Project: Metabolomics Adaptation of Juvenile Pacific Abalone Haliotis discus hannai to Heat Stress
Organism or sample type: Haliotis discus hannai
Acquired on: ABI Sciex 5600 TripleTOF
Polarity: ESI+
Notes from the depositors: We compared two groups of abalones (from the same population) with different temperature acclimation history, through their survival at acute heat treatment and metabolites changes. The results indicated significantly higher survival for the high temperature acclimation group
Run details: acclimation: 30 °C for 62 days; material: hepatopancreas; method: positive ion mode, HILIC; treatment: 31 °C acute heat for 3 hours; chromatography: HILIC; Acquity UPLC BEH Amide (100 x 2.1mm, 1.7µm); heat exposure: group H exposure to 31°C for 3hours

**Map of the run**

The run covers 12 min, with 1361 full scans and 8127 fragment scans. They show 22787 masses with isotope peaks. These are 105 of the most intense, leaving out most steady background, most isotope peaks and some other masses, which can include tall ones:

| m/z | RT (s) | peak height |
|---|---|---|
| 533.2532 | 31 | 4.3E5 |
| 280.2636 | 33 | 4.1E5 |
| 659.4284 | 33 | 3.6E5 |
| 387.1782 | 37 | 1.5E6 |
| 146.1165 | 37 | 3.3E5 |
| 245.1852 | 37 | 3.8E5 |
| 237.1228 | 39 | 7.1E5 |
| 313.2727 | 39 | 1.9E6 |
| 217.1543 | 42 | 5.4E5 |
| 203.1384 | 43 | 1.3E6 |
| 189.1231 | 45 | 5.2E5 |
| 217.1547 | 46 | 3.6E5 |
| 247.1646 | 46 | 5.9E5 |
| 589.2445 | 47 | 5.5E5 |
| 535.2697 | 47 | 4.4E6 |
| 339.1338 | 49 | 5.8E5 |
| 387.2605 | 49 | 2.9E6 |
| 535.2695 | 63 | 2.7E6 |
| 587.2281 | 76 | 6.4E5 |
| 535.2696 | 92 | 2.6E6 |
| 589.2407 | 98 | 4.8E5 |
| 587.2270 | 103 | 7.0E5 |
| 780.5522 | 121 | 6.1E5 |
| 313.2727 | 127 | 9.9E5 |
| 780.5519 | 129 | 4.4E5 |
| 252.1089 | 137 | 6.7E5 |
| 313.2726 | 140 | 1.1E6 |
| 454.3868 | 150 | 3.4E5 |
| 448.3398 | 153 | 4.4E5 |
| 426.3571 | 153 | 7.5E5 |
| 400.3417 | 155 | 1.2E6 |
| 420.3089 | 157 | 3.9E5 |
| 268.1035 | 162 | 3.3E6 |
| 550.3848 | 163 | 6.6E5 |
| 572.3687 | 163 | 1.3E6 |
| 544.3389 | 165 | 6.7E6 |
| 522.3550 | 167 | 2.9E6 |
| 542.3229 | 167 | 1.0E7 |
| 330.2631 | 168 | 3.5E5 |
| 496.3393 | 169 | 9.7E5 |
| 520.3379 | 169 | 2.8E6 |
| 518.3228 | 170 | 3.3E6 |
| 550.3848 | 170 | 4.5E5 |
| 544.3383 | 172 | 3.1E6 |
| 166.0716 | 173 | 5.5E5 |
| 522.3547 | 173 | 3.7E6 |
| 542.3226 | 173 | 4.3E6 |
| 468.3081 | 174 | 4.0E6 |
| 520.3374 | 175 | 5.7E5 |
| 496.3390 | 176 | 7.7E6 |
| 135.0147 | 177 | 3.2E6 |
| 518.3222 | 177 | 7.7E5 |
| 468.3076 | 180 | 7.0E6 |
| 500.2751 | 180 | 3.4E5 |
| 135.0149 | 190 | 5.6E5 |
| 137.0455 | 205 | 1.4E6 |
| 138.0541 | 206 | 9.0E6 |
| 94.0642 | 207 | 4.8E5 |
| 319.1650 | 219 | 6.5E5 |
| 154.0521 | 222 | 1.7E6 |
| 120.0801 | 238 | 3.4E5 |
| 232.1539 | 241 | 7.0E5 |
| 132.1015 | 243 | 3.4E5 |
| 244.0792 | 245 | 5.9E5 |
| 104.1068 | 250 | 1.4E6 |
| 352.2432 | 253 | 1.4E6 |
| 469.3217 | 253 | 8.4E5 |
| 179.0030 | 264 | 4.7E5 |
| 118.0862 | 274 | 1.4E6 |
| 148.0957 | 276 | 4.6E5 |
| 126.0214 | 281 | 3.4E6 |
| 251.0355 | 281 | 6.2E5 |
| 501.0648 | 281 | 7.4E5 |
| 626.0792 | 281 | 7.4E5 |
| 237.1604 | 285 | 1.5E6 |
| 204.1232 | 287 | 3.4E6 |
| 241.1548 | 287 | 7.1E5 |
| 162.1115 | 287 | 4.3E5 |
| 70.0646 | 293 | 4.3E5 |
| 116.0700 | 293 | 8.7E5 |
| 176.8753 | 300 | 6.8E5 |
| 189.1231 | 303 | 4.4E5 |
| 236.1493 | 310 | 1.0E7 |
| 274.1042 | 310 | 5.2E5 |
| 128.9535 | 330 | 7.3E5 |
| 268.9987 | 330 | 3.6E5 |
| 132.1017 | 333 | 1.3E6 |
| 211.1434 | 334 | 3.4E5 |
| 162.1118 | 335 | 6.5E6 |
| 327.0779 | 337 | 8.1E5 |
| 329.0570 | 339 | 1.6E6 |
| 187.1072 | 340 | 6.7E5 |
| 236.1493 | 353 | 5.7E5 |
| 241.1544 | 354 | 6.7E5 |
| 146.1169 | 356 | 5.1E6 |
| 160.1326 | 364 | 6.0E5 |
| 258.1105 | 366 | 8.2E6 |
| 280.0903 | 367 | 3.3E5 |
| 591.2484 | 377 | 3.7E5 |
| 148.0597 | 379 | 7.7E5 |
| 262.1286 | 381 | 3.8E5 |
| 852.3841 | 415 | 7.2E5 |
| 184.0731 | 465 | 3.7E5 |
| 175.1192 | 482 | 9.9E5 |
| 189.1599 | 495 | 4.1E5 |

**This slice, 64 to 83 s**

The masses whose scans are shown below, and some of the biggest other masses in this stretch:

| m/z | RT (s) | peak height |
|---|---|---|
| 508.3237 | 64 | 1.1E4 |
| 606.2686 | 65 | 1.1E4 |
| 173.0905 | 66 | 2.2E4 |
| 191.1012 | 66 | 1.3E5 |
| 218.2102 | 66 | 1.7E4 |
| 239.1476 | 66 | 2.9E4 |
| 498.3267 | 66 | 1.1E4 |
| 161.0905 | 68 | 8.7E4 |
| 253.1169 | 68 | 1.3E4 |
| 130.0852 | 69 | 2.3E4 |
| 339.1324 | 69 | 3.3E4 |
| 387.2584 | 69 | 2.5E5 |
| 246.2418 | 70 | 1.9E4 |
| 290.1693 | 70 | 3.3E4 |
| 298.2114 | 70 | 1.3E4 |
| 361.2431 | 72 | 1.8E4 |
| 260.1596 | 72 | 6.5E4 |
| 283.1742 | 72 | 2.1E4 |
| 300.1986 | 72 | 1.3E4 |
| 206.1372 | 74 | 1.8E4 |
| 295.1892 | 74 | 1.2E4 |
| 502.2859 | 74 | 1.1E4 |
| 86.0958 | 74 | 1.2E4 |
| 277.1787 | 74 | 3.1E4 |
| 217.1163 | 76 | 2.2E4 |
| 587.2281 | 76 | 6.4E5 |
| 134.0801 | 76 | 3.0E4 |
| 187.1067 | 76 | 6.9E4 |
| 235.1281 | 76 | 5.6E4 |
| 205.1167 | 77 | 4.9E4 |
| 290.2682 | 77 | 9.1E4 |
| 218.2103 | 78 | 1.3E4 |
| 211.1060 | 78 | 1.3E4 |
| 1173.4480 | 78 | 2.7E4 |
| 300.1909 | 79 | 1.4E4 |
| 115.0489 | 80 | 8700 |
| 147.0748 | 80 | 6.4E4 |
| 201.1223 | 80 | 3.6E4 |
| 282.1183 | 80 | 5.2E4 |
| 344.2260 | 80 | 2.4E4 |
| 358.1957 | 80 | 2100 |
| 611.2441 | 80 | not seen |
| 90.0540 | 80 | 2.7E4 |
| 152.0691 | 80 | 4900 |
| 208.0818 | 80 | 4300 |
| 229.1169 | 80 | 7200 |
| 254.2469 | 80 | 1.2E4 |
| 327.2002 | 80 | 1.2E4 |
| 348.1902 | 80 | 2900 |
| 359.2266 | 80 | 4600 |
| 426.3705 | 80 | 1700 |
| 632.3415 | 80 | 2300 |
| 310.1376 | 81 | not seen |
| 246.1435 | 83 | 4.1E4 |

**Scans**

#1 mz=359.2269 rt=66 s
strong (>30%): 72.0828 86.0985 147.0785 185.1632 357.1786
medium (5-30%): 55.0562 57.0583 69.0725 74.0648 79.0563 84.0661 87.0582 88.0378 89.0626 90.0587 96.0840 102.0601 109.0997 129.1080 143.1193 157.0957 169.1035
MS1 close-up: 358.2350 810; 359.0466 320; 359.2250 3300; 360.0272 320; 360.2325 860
Likely formula C16H30N4O5 ([M+H]+, ion C16H31N4O5+). The call may need more than this one scan.
Ranked candidates for C16H30N4O5 [M+H]+:
Gln-Val-Leu, CC(C)CC(NC(=O)C(NC(=O)C(N)CCC(N)=O)C(C)C)C(=O)O: 13%
Gln-Val-Ile, CCC(C)C(NC(=O)C(NC(=O)C(N)CCC(N)=O)C(C)C)C(=O)O: 7%
Gln-Leu-Val, CC(C)CC(NC(=O)C(N)CCC(N)=O)C(=O)NC(C(=O)O)C(C)C: 4%
other: 76%
Peak assignments:
m/z 55.0562 C4H7+
m/z 72.0828 C4H10N+
m/z 79.0563 C6H7+
m/z 86.0985 C5H12N+
m/z 143.1193 C7H15N2O+
m/z 147.0785 C5H11N2O3+
m/z 169.1035 C13H13+

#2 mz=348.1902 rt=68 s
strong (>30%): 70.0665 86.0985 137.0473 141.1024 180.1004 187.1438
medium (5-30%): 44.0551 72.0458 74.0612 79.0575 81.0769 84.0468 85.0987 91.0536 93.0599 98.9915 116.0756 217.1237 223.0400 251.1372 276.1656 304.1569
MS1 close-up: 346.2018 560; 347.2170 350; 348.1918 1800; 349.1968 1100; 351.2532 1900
Low-mass fragments fit 86.0985 C5H12N+, 74.0612 C3H8NO+, 72.0458 C3H6NO+, 70.0665 C4H8N+. Commonly read as 86.0985 (leucine or isoleucine immonium), 70.0665 (proline immonium), though other structures fit.

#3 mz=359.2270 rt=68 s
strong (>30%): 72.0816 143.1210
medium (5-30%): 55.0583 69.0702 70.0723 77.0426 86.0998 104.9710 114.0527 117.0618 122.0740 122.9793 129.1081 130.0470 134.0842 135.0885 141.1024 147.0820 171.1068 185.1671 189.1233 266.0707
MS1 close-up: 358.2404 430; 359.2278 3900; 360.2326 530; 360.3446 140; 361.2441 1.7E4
Ion formula probably C16H31N4O5+. The call may need more than this one scan.
Ranked candidates for C16H30N4O5 [M+H]+:
Gln-Val-Leu, CC(C)CC(NC(=O)C(NC(=O)C(N)CCC(N)=O)C(C)C)C(=O)O: 12%
other: 88%
Peak assignments:
m/z 69.0702 C5H9+
m/z 72.0816 C4H10N+
m/z 141.1024 C7H13N2O+
m/z 147.0820 C10H11O+
m/z 185.1671 C10H21N2O+ (loss of C6H10N2O4)
m/z 189.1233 C8H17N2O3+ (loss of C8H14N2O2)

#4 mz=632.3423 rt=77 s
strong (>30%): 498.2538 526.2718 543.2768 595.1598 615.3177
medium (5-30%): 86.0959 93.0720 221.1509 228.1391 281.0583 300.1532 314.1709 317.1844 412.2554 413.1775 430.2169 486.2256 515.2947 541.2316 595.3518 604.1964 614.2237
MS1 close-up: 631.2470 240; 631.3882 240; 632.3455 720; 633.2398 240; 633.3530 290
Low-mass fragments fit 93.0720 C7H9+, 86.0959 C5H12N+.

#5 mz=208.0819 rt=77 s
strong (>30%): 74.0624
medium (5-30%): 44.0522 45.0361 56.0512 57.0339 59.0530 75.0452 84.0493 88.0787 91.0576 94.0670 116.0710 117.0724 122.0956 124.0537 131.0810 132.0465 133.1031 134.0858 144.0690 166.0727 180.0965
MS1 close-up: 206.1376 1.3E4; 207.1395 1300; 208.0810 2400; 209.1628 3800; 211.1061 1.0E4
Ion formula probably C7H14NO6+. Much of the strong signal is not assigned to this ion.

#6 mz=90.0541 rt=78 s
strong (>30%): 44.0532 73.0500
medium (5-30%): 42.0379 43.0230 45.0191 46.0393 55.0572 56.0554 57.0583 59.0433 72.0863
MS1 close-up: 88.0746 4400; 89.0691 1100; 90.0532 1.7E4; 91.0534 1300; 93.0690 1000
Ion formula probably C3H8NO2+. Much of the strong signal is not assigned to this ion.

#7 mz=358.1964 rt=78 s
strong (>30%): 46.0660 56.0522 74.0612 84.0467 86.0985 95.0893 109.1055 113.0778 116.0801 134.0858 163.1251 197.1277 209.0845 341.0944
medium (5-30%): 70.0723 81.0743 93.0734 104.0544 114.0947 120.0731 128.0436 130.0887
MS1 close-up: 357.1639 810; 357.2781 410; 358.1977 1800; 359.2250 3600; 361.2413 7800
Low-mass fragments fit 130.0887 C6H12NO2+, 86.0985 C5H12N+, 74.0612 C3H8NO+, 46.0660 C2H8N+. Commonly read as 86.0985 (leucine or isoleucine immonium), though other structures fit.

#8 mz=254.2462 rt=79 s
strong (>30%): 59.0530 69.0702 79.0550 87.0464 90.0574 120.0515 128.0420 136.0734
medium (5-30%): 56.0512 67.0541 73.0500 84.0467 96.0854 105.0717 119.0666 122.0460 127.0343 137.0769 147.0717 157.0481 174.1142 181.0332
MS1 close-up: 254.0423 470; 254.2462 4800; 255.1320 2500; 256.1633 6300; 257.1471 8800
Ion formula probably C16H32NO+. Much of the strong signal is not assigned to this ion.

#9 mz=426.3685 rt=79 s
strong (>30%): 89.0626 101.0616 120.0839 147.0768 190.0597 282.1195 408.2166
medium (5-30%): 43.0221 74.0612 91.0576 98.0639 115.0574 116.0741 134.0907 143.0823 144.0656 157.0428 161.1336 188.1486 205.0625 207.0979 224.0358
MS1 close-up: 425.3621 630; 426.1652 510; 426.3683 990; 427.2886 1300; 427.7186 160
Low-mass fragments fit 147.0768 C5H11N2O3+, 101.0616 C5H9O2+, 74.0612 C3H8NO+.

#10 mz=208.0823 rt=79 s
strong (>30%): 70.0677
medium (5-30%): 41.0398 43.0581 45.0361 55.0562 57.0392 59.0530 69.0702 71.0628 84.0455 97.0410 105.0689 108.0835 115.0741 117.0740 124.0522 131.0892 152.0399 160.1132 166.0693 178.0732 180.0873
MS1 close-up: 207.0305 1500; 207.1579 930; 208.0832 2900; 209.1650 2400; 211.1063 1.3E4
Losses from the precursor: CH2O to 178.0732. Low-mass fragments fit 97.0410 C4H5N2O+, 84.0455 C4H6NO+, 55.0562 C4H7+, 41.0398 C3H5+.

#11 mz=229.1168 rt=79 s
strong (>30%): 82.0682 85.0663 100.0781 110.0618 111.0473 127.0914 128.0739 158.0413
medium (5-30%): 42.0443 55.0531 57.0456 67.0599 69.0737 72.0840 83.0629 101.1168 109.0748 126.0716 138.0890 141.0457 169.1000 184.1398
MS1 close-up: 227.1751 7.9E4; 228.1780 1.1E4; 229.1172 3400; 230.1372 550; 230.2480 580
Composition C10H17N2O4+; not identified further. This ion alone may not settle the call. Much of the strong signal is not assigned to this ion.

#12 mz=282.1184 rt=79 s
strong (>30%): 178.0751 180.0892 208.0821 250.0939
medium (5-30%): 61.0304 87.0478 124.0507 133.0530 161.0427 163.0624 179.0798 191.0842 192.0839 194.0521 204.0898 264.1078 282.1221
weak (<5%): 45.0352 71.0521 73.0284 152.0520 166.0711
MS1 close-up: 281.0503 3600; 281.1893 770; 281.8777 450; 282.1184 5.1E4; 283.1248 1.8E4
Likely formula C11H15N5O4 ([M+H]+, ion C11H16N5O4+).
Peak assignments:
m/z 61.0304 C2H5O2+
m/z 124.0507 C5H6N3O+ (loss of C6H10N2O3)
m/z 133.0530 C6H5N4+ (loss of C5H11NO4)
m/z 163.0624 C7H7N4O+ (loss of C4H9NO3)
m/z 180.0892 C7H10N5O+ (loss of C4H6O3)
m/z 191.0842 C10H11N2O2+ (loss of CH5N3O2)
m/z 204.0898 C9H10N5O+ (loss of C2H6O3)
m/z 250.0939 C10H12N5O3+ (loss of CH4O)
m/z 282.1221 C11H16N5O4+ (precursor)

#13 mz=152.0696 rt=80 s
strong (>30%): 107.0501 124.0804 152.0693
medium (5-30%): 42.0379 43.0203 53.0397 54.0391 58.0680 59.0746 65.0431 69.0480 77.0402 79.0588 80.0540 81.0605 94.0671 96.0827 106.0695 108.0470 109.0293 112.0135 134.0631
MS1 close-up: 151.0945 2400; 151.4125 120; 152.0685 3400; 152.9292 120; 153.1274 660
Losses from the precursor: CH3NO to 107.0501. Low-mass fragments fit 96.0827 C6H10N+, 53.0397 C4H5+.

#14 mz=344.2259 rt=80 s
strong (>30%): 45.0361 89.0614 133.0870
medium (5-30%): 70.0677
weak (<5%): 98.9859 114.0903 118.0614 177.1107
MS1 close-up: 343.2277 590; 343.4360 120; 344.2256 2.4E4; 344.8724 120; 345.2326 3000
Ion formula probably C14H34NO8+. The call may need more than this one scan.
Ranked candidates for C14H30O8 [M+NH4]+:
heptaethylene glycol, OCCOCCOCCOCCOCCOCCOCCO: 42%
other: 58%
Peak assignments:
m/z 89.0614 C4H9O2+
m/z 133.0870 C6H13O3+

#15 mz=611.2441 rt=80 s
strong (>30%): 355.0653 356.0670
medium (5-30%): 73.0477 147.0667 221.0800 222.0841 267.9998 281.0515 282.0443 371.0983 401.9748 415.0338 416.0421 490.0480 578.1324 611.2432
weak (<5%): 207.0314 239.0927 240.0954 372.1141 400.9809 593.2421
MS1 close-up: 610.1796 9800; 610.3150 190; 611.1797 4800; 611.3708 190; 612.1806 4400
Likely siloxane background ion.

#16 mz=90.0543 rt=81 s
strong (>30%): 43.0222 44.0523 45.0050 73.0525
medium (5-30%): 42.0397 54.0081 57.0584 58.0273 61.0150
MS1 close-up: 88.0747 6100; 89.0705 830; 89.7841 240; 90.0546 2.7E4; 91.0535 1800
Likely formula C3H7NO2 ([M+H]+, ion C3H8NO2+).

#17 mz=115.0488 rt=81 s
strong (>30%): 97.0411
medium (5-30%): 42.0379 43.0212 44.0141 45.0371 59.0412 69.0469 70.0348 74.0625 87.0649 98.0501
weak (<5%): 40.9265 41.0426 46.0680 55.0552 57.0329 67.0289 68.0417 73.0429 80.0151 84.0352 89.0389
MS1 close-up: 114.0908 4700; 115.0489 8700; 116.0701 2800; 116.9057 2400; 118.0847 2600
Candidate ion formulas, none certain: C4H7N2O2+, score 0.77. The first would be C4H6N2O2 as [M+H]+. If C4H7N2O2+: fragments: 97.0411 C4H5N2O+, 80.0151 C4H2NO+, 67.0289 C3H3N2+, 57.0329 C3H5O+, 44.0141 CH2NO+.

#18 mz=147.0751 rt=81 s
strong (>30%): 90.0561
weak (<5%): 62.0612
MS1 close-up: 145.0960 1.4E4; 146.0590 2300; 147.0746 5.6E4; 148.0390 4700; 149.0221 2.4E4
Likely formula C5H10N2O3 ([M+H]+, ion C5H11N2O3+). Likely class: Carboxylic acids and derivatives.
Ranked candidates for C5H10N2O3 [M+H]+:
methyl 2-[(2-aminoacetyl)amino]acetate, COC(=O)CNC(=O)CN: 13%
Glycyl-Alanine, CC(NC(=O)CN)C(=O)O: 6%
other: 81%
Peak assignments:
m/z 90.0561 C3H8NO2+ (loss of C2H3NO)

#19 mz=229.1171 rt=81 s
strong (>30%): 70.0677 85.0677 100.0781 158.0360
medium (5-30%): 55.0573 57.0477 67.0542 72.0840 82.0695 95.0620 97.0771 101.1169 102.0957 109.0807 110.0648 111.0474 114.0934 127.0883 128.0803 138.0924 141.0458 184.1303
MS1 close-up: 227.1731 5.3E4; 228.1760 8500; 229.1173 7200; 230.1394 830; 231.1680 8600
Composition C10H17N2O4+; not identified further. This ion alone may not settle the call. Much of the strong signal is not assigned to this ion.

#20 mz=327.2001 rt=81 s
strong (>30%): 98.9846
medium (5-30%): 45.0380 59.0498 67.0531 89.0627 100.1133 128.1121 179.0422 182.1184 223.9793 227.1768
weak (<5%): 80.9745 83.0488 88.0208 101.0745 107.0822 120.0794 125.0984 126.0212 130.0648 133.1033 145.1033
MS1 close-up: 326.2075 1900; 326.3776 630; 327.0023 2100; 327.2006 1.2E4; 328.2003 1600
Ion formula probably C14H31O8+. The call may need more than this one scan. Much of the strong signal is not assigned to this ion.

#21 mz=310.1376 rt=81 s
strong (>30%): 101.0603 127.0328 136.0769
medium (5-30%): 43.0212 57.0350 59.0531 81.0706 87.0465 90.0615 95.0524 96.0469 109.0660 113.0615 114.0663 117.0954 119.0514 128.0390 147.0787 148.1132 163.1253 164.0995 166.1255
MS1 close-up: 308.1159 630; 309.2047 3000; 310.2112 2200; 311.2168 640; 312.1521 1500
Low-mass fragments fit 166.1255 C10H16NO+, 81.0706 C6H9+, 57.0350 C3H5O+.

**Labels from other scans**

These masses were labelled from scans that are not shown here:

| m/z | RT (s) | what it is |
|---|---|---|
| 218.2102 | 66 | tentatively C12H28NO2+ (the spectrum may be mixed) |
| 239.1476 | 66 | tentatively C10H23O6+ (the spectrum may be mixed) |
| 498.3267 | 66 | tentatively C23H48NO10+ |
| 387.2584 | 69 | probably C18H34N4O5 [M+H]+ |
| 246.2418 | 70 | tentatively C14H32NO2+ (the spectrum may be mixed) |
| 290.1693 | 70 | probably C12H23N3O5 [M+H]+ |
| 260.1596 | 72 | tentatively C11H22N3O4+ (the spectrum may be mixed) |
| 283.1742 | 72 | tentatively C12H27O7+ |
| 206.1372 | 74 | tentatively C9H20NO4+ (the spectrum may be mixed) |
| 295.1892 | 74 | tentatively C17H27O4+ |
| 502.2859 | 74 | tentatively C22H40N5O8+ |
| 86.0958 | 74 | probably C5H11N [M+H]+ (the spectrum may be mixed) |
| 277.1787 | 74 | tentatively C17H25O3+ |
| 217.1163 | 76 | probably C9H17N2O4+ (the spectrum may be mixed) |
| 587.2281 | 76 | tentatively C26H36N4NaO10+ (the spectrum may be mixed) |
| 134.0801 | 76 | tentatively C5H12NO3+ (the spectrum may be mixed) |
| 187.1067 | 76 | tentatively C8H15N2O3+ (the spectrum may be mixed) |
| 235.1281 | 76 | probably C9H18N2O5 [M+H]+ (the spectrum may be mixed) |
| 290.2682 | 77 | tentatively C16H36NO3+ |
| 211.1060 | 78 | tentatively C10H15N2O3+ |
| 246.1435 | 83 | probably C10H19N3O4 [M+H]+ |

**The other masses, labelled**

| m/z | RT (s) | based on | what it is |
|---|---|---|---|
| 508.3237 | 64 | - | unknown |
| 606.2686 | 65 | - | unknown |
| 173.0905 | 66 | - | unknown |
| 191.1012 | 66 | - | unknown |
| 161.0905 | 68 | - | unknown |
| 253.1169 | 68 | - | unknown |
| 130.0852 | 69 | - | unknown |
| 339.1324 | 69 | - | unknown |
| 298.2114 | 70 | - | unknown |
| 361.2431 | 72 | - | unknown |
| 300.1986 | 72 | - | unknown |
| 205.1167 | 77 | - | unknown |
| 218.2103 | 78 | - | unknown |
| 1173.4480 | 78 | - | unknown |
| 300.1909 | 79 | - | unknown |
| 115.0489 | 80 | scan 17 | unknown |
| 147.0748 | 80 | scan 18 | probably C5H10N2O3 [M+H]+ |
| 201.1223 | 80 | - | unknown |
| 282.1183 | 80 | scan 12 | probably C11H15N5O4 [M+H]+ |
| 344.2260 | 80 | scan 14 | tentatively C14H34NO8+ |
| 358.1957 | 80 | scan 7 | unknown |
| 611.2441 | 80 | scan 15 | probably a siloxane background ion (not in the survey scan, so doubtful) |
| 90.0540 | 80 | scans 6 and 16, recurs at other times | probably C3H7NO2 [M+H]+ (perhaps background, or a peak's tail) |
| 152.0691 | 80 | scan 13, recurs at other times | unknown (perhaps background, or a peak's tail) |
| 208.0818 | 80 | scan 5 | tentatively C7H14NO6+ (the spectrum may be mixed) |
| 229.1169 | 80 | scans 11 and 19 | probably C10H17N2O4+ (the spectrum may be mixed) |
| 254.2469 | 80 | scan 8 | tentatively C16H32NO+ (the spectrum may be mixed) |
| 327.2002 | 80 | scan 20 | tentatively C14H31O8+ (the spectrum may be mixed) |
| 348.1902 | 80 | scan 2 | unknown |
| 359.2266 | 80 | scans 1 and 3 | probably C16H30N4O5 [M+H]+ |
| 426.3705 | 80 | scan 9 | unknown |
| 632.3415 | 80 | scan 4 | unknown |
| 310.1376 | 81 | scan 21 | unknown |